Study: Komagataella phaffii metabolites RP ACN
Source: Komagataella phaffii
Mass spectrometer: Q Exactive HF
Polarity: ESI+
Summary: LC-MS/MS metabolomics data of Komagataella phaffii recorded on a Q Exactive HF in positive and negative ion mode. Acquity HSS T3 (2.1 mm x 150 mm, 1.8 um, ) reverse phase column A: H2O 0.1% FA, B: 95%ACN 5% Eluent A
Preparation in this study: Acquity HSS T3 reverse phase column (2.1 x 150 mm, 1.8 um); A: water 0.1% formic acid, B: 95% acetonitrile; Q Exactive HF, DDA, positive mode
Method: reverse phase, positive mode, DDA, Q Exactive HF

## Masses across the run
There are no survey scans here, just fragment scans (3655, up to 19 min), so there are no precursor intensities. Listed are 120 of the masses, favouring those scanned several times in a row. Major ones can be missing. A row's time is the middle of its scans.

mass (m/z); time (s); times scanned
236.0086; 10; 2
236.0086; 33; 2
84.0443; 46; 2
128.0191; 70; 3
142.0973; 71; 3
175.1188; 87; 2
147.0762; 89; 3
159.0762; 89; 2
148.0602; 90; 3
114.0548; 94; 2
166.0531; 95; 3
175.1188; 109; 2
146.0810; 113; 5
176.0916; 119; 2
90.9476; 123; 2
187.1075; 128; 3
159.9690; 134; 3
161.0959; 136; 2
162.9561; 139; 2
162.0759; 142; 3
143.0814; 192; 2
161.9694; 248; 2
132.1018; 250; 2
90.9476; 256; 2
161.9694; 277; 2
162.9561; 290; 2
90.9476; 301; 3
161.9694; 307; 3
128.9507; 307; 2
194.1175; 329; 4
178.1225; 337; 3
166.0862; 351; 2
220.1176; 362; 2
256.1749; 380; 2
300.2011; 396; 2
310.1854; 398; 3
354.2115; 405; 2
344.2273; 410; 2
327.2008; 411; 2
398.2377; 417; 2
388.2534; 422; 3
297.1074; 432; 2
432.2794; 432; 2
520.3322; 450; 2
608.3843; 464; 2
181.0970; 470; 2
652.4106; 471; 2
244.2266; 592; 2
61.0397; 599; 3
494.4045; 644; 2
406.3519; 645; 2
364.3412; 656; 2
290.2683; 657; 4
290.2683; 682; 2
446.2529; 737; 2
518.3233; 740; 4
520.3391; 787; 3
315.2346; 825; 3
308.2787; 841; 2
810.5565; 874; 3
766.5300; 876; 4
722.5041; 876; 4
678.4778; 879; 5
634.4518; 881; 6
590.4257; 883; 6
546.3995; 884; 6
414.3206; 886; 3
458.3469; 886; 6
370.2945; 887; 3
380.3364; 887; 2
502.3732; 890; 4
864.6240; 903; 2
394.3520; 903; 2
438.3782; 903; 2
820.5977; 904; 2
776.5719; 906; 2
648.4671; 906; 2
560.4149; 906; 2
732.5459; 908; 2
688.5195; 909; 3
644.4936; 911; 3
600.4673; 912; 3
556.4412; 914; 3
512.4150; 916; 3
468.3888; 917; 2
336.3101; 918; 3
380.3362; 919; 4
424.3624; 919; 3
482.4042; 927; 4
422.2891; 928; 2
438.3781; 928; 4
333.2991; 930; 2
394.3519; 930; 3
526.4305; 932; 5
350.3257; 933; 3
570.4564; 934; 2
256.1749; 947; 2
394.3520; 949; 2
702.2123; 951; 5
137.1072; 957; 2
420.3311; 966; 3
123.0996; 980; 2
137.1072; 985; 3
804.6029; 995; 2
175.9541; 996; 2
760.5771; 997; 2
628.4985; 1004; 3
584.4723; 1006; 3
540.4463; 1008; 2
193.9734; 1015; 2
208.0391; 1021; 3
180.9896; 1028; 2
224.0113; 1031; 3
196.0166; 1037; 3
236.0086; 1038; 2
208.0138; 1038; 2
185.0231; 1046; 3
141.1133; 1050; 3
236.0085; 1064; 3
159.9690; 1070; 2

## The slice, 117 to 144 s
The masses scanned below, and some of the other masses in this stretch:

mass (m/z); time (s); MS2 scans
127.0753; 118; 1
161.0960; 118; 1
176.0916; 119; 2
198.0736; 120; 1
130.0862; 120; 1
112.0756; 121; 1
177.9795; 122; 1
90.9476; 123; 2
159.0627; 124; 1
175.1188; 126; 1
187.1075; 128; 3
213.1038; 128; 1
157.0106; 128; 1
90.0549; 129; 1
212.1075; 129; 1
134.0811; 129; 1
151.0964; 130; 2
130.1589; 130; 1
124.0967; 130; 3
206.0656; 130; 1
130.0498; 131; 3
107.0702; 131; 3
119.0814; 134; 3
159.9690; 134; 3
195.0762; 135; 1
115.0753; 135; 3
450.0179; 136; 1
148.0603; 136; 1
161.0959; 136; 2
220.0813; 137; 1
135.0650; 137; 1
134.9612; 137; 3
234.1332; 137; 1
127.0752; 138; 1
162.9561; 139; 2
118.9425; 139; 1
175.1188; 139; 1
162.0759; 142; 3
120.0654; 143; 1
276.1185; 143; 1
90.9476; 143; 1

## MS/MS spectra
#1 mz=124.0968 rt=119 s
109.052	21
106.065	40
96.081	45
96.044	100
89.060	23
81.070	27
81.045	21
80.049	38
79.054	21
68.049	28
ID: Mass differences fit H2O + NH3 to 89.060. Formula: undetermined. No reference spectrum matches.

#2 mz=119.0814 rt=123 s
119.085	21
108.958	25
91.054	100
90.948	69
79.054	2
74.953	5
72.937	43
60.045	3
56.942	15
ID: Best ion formula, uncertain: C4H11N2O2+. The call may need more than this one scan. Much of the strong signal is not assigned to this ion.

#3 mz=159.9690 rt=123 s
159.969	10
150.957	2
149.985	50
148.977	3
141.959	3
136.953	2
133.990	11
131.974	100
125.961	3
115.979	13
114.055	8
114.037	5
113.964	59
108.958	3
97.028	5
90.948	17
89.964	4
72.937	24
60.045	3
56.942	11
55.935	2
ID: Reads as inorganic or metal-containing ion. Estimated probability 0.80.

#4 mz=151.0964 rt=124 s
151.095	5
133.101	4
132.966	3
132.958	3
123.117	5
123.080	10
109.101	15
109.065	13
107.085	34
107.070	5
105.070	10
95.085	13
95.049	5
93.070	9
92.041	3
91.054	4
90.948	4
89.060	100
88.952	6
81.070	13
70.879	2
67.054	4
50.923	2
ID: Tentatively Triethylene glycol, OCCOCCOCCO (C6H14O4, [M+H]+). Estimated probability 0.67. Class: Organooxygen compounds.
Candidates for C6H14O4 [M+H]+, with the chance of each:
Triethylene glycol, OCCOCCOCCO (0.67)
something else (0.33)
Fragment ions:
151.095 precursor
107.070 C4H11O3+ (loss of C2H4O)
89.060 C4H9O2+ (loss of C2H6O2)
67.054 C5H7+

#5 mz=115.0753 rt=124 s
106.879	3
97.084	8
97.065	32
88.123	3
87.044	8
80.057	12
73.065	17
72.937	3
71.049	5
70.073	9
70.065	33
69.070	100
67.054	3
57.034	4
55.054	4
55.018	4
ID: Mass differences fit H2O to 97.065, C2H2O to 73.065, CH2O2 to 69.070. Low-mass fragments fit 97.065 C6H9O+, 87.044 C4H7O2+, 73.065 C4H9O+, 71.049 C4H7O+, 70.065 C4H8N+, 69.070 C5H9+. Possible markers: 70.065 (proline immonium). Formula: undetermined. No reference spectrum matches.

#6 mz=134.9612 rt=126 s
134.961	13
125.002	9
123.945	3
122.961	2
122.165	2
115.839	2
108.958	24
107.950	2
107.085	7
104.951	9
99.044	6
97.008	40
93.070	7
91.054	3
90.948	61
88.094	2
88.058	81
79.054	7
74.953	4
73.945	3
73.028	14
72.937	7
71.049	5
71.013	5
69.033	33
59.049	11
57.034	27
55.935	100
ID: Likely iron adduct ion: FeCH5NO3+. Estimated probability 0.97.

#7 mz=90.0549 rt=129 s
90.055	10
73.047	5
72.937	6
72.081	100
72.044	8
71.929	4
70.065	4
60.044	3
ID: The ion is C3H8NO2+.

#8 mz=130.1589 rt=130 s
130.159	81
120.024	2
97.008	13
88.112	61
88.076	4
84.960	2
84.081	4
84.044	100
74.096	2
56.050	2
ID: The ion is C8H20N+.

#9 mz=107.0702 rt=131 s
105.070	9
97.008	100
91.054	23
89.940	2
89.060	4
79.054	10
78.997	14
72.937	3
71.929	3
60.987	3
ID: Ion C4H11O3+, likely [M+H]+ of C4H10O3; structure open. Much of the strong signal is not assigned to this ion.

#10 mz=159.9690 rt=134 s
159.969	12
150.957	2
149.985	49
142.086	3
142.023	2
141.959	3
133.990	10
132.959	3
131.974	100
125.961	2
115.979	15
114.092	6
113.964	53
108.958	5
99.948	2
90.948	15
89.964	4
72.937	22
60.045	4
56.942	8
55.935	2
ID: Reads as inorganic or metal-containing ion. Estimated probability 0.80.

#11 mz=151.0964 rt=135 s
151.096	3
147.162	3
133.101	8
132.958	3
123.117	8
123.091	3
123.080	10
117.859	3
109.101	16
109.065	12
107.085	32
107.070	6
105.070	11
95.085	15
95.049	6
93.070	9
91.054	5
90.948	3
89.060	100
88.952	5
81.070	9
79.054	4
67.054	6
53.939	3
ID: Tentatively Triethylene glycol, OCCOCCOCCO (C6H14O4, [M+H]+). Estimated probability 0.67. Class: Organooxygen compounds.
Candidates for C6H14O4 [M+H]+, with the chance of each:
Triethylene glycol, OCCOCCOCCO (0.67)
something else (0.33)
Fragment ions:
151.096 precursor
107.070 C4H11O3+ (loss of C2H4O)
89.060 C4H9O2+ (loss of C2H6O2)
79.054 C6H7+
67.054 C5H7+

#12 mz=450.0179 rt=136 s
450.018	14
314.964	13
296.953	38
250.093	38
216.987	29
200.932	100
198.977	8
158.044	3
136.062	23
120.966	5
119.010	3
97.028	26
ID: [M+Na]+ of C10H15N5O10P2, probably Adenosine 5'-diphosphate, Nc1ncnc2c1ncn2C1OC(COP(=O)(O)OP(=O)(O)O)C(O)C1O.

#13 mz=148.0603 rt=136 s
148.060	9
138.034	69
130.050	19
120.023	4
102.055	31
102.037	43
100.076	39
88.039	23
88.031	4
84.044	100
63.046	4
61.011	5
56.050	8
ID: Ion C5H10NO4+, likely [M+H]+ of C5H9NO4; structure open. Estimated probability 0.88.
Candidates for C5H9NO4 [M+H]+, with the chance of each:
glutamic acid, NC(CCC(=O)O)C(=O)O (0.39)
4-Hydroxyglutamate semialdehyde, NC(CC(O)C=O)C(=O)O (0.12)
2,5-dihydroxypyrrolidine-2-carboxylic acid, O=C(O)C1(O)CCC(O)N1 (0.05)
something else (0.44)
Fragment ions:
148.060 precursor
130.050 C5H8NO3+ (loss of H2O)
102.055 C4H8NO2+ (loss of CH2O2)
88.039 C3H6NO2+ (loss of C2H4O2)
84.044 C4H6NO+ (loss of CH2O2 + H2O)
56.050 C3H6N+ (loss of C2H4O4)

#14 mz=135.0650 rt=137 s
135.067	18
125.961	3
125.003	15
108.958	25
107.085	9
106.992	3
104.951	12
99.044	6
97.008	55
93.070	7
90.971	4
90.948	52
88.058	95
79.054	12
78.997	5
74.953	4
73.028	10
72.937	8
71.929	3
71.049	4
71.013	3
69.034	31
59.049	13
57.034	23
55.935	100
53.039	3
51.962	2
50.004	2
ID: Ion C5H11O4+, likely [M+H]+ of C5H10O4; structure open. Much of the strong signal is not assigned to this ion.

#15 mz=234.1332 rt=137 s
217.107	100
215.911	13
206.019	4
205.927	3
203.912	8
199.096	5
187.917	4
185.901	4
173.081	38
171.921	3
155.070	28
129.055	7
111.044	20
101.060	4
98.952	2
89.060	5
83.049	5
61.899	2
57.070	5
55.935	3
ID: The ion is C10H20NO5+. Estimated probability 1.00.
Fragment ions:
217.107 C10H17O5+ (loss of NH3)
199.096 C10H15O4+ (loss of H2O + NH3)
173.081 C8H13O4+ (loss of C2H7NO)
155.070 C8H11O3+
129.055 C6H9O3+
111.044 C6H7O2+
101.060 C5H9O2+
89.060 C4H9O2+
83.049 C5H7O+
57.070 C4H9+

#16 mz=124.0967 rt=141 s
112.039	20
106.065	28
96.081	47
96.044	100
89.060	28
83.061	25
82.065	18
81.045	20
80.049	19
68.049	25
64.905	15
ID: Mass differences fit H2O + NH3 to 89.060. Formula: undetermined. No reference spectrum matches.

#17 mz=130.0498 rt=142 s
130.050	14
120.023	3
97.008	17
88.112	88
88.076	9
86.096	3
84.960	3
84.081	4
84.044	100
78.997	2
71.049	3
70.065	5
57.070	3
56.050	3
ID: Ion C5H8NO3+, likely [M+H]+ of C5H7NO3; structure open.

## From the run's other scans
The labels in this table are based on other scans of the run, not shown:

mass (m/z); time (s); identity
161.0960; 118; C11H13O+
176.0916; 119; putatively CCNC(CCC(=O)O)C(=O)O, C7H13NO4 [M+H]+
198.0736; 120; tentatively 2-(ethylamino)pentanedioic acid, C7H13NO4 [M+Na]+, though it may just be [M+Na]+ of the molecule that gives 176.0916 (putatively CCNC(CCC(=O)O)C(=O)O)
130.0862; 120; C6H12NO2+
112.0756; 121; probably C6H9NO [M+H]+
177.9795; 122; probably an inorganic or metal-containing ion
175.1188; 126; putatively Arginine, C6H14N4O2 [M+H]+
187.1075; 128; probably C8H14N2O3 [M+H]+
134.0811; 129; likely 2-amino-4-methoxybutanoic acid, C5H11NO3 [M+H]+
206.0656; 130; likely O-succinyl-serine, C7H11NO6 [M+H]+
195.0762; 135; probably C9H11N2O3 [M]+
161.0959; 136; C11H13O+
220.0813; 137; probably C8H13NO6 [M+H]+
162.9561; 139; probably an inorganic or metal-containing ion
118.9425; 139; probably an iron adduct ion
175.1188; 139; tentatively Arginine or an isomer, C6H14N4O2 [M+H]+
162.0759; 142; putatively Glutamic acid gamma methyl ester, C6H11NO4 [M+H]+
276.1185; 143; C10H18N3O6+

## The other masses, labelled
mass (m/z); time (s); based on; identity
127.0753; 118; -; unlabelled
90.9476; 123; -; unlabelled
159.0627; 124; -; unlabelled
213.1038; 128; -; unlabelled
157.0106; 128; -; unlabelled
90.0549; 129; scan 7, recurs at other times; probably C3H8NO2+ (perhaps background, or a peak's tail)
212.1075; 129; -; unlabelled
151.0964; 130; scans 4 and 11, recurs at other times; tentatively Triethylene glycol, C6H14O4 [M+H]+, usually a lab contaminant (perhaps background, or a peak's tail)
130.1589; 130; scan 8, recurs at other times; probably C8H20N+ (perhaps background, or a peak's tail)
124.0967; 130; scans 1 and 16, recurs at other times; unlabelled (perhaps background, or a peak's tail)
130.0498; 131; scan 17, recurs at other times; probably C5H7NO3 [M+H]+ (perhaps background, or a peak's tail)
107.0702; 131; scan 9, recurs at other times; probably C4H10O3 [M+H]+ (the spectrum may be mixed) (perhaps background, or a peak's tail)
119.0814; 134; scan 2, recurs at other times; tentatively C4H11N2O2+ (the spectrum may be mixed) (perhaps background, or a peak's tail)
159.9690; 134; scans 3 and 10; probably an inorganic or metal-containing ion
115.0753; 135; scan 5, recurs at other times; unlabelled (perhaps background, or a peak's tail)
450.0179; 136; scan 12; likely Adenosine 5'-diphosphate, C10H15N5O10P2 [M+Na]+
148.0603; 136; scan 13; probably C5H9NO4 [M+H]+
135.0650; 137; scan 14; probably C5H10O4 [M+H]+ (the spectrum may be mixed)
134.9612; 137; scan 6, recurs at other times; probably an iron adduct ion (perhaps background, or a peak's tail)
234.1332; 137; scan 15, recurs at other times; C10H20NO5+ (perhaps background, or a peak's tail)
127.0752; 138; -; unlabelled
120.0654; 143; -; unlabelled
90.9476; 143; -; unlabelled